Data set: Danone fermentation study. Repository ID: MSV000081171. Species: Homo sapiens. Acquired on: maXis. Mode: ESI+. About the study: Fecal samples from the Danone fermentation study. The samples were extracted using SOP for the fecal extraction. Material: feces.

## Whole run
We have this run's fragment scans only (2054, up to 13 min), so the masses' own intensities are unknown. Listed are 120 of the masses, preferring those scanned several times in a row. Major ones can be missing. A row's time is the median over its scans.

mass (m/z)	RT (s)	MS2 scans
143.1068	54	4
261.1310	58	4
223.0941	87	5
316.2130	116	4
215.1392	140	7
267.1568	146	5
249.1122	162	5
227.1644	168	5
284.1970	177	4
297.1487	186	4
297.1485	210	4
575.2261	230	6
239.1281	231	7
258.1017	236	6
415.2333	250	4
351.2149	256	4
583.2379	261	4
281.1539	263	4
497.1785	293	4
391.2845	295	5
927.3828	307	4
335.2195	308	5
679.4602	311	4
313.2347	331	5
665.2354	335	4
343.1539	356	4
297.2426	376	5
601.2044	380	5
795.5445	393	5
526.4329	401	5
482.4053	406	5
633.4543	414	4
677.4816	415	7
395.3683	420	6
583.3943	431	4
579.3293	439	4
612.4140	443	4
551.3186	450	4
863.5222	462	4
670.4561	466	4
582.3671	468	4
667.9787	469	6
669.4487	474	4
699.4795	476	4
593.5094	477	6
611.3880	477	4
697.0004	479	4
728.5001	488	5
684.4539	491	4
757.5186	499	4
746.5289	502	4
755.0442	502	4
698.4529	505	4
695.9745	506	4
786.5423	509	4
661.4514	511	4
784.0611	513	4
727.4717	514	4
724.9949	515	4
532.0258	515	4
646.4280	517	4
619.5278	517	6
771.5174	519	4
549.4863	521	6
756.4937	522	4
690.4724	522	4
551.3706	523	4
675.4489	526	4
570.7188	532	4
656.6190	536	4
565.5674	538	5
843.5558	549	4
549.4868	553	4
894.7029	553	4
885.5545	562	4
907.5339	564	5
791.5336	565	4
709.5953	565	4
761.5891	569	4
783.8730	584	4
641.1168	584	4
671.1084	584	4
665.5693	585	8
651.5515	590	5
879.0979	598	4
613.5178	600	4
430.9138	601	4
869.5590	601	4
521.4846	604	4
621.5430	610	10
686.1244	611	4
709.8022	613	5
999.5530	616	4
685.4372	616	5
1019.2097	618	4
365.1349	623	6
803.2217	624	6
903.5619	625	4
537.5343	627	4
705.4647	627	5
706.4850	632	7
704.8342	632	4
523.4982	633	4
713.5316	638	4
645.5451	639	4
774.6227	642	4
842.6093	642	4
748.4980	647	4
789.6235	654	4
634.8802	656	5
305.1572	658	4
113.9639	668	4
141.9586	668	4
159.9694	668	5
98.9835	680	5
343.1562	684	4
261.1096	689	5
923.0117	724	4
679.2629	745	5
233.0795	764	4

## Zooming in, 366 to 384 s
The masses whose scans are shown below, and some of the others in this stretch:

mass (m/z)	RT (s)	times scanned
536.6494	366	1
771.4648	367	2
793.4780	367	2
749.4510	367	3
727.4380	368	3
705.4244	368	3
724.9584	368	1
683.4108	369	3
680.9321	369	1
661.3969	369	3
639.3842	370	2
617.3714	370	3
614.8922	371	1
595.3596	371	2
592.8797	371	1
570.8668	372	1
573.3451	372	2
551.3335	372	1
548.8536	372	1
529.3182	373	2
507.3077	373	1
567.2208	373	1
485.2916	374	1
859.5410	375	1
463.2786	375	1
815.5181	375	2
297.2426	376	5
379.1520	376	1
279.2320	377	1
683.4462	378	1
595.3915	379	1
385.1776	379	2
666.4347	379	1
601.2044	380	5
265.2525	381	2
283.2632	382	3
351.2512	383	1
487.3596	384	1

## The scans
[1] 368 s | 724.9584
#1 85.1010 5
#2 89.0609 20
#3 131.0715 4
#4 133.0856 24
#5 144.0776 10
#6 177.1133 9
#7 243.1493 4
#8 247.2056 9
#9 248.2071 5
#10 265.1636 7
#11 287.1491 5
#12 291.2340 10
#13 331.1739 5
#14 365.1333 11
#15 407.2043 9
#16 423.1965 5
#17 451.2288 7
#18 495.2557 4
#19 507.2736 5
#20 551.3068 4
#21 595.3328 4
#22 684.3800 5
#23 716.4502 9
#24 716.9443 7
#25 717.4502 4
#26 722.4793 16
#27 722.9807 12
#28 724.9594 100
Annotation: Small ions: 85.1010 C6H13+. Formula: undetermined. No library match.

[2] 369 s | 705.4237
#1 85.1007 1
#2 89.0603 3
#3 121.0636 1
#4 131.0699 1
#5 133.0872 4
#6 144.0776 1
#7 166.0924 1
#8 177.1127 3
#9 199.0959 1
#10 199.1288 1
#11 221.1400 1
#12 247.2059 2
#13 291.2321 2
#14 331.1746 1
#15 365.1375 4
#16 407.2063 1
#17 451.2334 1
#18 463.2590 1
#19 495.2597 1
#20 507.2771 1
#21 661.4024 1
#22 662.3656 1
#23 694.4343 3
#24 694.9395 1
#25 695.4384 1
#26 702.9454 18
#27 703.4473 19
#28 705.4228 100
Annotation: Small ions: 89.0603 C4H9O2+, 85.1007 C6H13+. Commonly read as 89.0603 (polyethylene glycol unit), though other structures fit. Formula: undetermined. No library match.

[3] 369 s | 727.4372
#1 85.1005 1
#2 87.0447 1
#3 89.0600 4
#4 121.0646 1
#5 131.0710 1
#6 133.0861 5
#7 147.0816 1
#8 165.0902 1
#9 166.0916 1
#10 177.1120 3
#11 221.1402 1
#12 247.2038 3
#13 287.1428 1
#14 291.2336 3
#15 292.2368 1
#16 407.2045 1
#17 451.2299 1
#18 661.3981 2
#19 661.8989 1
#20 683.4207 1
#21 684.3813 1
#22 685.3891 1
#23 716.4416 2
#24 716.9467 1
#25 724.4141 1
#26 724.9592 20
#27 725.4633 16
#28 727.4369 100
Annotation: Small ions: 133.0861 C6H13O3+, 131.0710 C6H11O3+, 89.0600 C4H9O2+, 87.0447 C4H7O2+. Commonly read as 133.0861 (polyethylene glycol unit), 89.0600 (polyethylene glycol unit), though other structures fit. Formula: undetermined. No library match.

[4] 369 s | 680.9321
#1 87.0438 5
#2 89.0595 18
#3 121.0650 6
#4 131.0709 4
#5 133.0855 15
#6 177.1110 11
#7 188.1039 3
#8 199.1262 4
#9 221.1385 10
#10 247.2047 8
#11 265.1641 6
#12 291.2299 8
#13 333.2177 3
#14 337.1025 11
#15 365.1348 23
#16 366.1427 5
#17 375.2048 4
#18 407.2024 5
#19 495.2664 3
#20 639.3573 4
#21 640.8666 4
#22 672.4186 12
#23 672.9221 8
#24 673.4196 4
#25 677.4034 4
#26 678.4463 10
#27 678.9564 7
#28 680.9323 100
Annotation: Small ions: 131.0709 C6H11O3+, 121.0650 C8H9O+, 89.0595 C4H9O2+, 87.0438 C4H7O2+. Commonly read as 89.0595 (polyethylene glycol unit), though other structures fit. Formula: undetermined. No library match.

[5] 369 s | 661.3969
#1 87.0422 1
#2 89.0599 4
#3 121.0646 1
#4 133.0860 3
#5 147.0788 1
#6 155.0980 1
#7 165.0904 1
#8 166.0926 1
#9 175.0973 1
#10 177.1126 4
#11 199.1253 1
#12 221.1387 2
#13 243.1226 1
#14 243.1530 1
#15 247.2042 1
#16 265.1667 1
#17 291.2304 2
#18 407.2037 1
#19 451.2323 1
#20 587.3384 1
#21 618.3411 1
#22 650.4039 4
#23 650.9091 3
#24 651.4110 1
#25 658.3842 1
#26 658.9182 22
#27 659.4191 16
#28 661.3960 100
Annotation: Tentative composition C30H61O15+.

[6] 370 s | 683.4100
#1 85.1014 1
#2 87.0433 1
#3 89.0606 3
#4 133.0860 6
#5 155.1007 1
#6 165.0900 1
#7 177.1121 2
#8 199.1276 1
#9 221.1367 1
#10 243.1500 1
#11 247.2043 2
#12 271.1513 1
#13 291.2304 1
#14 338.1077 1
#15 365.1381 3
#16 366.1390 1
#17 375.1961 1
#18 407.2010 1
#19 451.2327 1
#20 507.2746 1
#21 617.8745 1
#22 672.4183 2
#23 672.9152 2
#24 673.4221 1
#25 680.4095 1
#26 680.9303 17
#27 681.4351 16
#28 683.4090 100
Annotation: Small ions: 133.0860 C6H13O3+, 87.0433 C4H7O2+, 85.1014 C6H13+. Commonly read as 133.0860 (polyethylene glycol unit), though other structures fit. Formula: undetermined. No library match.

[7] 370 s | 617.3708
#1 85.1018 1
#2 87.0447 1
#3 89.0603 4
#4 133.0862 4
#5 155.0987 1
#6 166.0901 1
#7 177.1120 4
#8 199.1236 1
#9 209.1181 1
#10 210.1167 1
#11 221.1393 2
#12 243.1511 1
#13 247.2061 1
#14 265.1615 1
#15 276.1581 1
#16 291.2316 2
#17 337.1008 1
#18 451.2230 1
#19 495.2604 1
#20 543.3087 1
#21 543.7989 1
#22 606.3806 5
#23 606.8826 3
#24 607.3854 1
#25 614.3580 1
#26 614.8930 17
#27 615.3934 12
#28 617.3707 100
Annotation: Small ions: 133.0862 C6H13O3+, 89.0603 C4H9O2+, 87.0447 C4H7O2+, 85.1018 C6H13+. Commonly read as 133.0862 (polyethylene glycol unit), 89.0603 (polyethylene glycol unit), though other structures fit. Formula: undetermined. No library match.

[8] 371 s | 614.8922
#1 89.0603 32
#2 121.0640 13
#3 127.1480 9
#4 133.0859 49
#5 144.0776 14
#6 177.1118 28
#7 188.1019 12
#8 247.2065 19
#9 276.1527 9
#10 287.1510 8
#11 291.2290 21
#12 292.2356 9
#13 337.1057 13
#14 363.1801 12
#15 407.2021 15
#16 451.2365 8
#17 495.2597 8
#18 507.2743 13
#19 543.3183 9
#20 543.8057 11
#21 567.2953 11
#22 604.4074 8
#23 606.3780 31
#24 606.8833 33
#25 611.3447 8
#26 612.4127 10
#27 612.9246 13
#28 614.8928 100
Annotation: Small ions: 133.0859 C6H13O3+, 127.1480 C9H19+, 89.0603 C4H9O2+. Commonly read as 133.0859 (polyethylene glycol unit), 89.0603 (polyethylene glycol unit), though other structures fit. Formula: undetermined. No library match.

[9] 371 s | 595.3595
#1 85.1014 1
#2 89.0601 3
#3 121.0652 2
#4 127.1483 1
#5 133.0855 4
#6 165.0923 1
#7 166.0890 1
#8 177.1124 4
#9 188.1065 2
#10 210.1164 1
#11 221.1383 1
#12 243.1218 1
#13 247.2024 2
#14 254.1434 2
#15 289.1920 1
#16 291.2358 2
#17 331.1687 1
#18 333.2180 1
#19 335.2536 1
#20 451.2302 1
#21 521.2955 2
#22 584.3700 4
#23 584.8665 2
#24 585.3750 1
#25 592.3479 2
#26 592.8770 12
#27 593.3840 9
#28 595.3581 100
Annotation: Small ions: 127.1483 C9H19+, 121.0652 C8H9O+, 89.0601 C4H9O2+, 85.1014 C6H13+. Commonly read as 89.0601 (polyethylene glycol unit), though other structures fit. Formula: undetermined. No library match.

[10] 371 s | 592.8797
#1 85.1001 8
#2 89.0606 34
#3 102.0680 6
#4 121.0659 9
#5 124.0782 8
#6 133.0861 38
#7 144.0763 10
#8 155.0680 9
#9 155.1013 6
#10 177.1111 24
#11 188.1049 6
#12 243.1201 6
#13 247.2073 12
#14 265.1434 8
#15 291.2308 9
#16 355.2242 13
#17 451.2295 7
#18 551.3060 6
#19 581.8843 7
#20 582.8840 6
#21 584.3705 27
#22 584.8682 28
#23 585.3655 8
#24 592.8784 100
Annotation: Small ions: 144.0763 C5H10N3O2+, 133.0861 C6H13O3+, 85.1001 C6H13+. Commonly read as 133.0861 (polyethylene glycol unit), though other structures fit. Formula: undetermined. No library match.

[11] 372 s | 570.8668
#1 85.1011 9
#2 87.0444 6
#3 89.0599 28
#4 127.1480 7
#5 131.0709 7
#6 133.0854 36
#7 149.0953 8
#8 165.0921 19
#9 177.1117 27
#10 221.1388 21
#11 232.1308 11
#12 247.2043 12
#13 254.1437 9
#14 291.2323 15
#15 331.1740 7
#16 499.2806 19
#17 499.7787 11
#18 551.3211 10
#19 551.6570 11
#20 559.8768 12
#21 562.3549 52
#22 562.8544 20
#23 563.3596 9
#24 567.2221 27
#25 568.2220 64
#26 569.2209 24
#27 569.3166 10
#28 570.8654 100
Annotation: Small ions: 131.0709 C6H11O3+, 127.1480 C9H19+, 89.0599 C4H9O2+, 87.0444 C4H7O2+, 85.1011 C6H13+. Commonly read as 89.0599 (polyethylene glycol unit), though other structures fit. Formula: undetermined. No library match.

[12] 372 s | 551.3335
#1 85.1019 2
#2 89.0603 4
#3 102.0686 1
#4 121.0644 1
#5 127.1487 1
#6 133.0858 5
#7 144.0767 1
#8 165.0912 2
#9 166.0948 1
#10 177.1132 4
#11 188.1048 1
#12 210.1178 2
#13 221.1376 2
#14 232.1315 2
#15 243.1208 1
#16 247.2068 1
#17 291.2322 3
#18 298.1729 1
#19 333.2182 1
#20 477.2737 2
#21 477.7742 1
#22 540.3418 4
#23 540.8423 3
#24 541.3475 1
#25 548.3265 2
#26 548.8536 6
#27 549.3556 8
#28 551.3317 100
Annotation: Small ions: 133.0858 C6H13O3+, 127.1487 C9H19+, 89.0603 C4H9O2+, 85.1019 C6H13+. Commonly read as 133.0858 (polyethylene glycol unit), 89.0603 (polyethylene glycol unit), though other structures fit. Formula: undetermined. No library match.

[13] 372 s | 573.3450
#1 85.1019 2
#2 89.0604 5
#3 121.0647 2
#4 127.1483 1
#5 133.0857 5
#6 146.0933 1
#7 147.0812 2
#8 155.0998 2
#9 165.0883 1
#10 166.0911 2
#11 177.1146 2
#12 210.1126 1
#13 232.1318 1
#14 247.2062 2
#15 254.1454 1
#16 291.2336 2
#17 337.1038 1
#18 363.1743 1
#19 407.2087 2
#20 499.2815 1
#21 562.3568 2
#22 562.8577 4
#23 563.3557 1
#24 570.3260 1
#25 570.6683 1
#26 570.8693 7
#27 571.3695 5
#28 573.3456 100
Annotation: Small ions: 127.1483 C9H19+, 89.0604 C4H9O2+, 85.1019 C6H13+. Commonly read as 89.0604 (polyethylene glycol unit), though other structures fit. Formula: undetermined. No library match.

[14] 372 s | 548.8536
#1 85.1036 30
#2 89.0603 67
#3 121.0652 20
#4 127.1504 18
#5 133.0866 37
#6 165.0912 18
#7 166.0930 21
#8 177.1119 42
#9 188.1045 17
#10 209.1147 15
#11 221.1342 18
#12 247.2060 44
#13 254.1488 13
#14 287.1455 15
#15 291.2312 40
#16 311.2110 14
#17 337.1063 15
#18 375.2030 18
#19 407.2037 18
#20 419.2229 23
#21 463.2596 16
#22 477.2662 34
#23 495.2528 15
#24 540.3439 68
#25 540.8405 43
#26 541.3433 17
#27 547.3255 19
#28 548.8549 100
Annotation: Small ions: 133.0866 C6H13O3+, 121.0652 C8H9O+, 89.0603 C4H9O2+. Commonly read as 133.0866 (polyethylene glycol unit), 89.0603 (polyethylene glycol unit), though other structures fit. Formula: undetermined. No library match.

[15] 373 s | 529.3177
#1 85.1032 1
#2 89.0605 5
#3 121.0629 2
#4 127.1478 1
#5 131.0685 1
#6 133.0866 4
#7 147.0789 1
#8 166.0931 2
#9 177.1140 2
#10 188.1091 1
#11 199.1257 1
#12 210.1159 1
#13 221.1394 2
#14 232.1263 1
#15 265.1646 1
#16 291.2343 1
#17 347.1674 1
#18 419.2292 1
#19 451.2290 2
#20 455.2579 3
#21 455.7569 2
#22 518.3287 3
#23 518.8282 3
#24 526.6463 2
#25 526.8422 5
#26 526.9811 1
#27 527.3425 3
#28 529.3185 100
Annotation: Tentative composition C31H45O7+. This scan alone may not settle the call.

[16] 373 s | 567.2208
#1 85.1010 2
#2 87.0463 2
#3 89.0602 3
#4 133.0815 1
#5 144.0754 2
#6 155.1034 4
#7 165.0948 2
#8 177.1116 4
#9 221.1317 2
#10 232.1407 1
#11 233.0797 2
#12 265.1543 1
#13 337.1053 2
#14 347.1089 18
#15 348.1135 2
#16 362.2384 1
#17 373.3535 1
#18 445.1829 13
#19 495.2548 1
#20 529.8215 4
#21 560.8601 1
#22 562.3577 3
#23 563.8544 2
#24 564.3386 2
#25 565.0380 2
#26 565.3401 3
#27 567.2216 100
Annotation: Tentative composition C29H36NaO10+.
Peak assignments:
  567.2216 C29H36NaO10+ precursor
  347.1089 C16H20NaO7+
  233.0797 C13H13O4+
  221.1317 C17H17+
  177.1116 C8H17O4+
  155.1034 C7H16NaO2+
  89.0602 C4H9O2+
  85.1010 C6H13+

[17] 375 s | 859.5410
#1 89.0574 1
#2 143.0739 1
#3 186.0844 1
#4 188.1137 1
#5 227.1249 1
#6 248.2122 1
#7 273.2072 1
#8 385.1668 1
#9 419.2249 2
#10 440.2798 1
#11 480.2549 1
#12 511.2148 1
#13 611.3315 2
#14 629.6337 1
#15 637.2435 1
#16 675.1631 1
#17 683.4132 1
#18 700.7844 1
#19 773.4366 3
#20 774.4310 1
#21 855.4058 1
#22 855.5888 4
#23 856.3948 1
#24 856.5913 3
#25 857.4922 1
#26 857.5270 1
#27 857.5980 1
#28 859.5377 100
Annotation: Tentative composition C43H80NaO15+. This scan alone may not settle the call.

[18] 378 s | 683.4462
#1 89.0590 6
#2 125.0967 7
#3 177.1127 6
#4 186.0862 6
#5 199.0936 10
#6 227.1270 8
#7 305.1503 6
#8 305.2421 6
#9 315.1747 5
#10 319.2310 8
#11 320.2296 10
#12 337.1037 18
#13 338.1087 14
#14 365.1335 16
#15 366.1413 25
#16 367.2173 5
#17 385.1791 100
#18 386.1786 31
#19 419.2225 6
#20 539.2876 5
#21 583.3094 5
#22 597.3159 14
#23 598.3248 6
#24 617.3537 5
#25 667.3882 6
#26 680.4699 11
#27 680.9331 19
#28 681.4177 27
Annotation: Small ions: 125.0967 C8H13O+, 89.0590 C4H9O2+. Formula: undetermined. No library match.

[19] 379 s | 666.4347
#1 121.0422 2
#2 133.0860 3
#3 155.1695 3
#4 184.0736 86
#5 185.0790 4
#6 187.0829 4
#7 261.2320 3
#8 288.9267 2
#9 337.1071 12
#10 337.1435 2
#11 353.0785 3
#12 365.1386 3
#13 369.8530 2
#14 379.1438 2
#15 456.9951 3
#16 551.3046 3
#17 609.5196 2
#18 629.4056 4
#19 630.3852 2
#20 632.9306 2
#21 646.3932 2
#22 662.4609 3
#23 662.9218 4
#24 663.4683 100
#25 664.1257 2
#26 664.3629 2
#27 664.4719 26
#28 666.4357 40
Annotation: Composition C33H65NO10P+; not identified further. This scan alone may not settle the call.

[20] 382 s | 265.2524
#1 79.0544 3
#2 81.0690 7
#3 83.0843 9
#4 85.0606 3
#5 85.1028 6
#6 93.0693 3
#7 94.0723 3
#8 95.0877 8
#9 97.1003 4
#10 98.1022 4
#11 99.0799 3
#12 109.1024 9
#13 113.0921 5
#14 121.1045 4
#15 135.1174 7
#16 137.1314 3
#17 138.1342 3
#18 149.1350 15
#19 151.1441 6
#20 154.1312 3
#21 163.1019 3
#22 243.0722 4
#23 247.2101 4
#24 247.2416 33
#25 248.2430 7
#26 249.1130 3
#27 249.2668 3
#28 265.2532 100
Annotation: Composition C18H33O+; not identified further.

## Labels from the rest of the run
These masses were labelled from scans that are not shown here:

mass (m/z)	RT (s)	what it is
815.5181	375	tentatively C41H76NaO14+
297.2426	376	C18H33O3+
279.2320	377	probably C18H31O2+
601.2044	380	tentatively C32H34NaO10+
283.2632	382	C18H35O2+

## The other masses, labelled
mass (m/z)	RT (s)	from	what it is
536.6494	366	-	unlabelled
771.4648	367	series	likely a PEG-type polymer or detergent, one of a series with steps of C2H4O
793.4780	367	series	likely a PEG-type polymer or detergent, one of a series with steps of C2H4O
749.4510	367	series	likely a PEG-type polymer or detergent, one of a series with steps of C2H4O
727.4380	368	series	likely a PEG-type polymer or detergent, one of a series with steps of C2H4O
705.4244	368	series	likely a PEG-type polymer or detergent, one of a series with steps of C2H4O
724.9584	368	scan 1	unlabelled
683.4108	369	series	likely a PEG-type polymer or detergent, one of a series with steps of C2H4O
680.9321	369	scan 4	unlabelled
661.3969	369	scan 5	tentatively C30H61O15+, in a PEG-type series, so probably a contaminant
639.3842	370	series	likely a PEG-type polymer or detergent, one of a series with steps of C2H4O
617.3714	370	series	likely a PEG-type polymer or detergent, one of a series with steps of C2H4O
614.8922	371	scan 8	unlabelled
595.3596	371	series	likely a PEG-type polymer or detergent, one of a series with steps of C2H4O
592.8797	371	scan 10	unlabelled
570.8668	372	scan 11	unlabelled
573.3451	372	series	likely a PEG-type polymer or detergent, one of a series with steps of C2H4O
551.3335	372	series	likely a PEG-type polymer or detergent, one of a series with steps of C2H4O
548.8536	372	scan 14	unlabelled
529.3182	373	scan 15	tentatively C31H45O7+, in a PEG-type series, so probably a contaminant
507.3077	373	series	likely a PEG-type polymer or detergent, one of a series with steps of C2H4O
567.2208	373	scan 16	tentatively C29H36NaO10+
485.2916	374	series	likely a PEG-type polymer or detergent, one of a series with steps of C2H4O
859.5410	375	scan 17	tentatively C43H80NaO15+
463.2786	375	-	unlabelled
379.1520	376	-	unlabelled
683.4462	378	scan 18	unlabelled
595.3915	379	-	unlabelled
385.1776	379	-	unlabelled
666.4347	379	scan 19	probably C33H65NO10P+
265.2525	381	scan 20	probably C18H33O+
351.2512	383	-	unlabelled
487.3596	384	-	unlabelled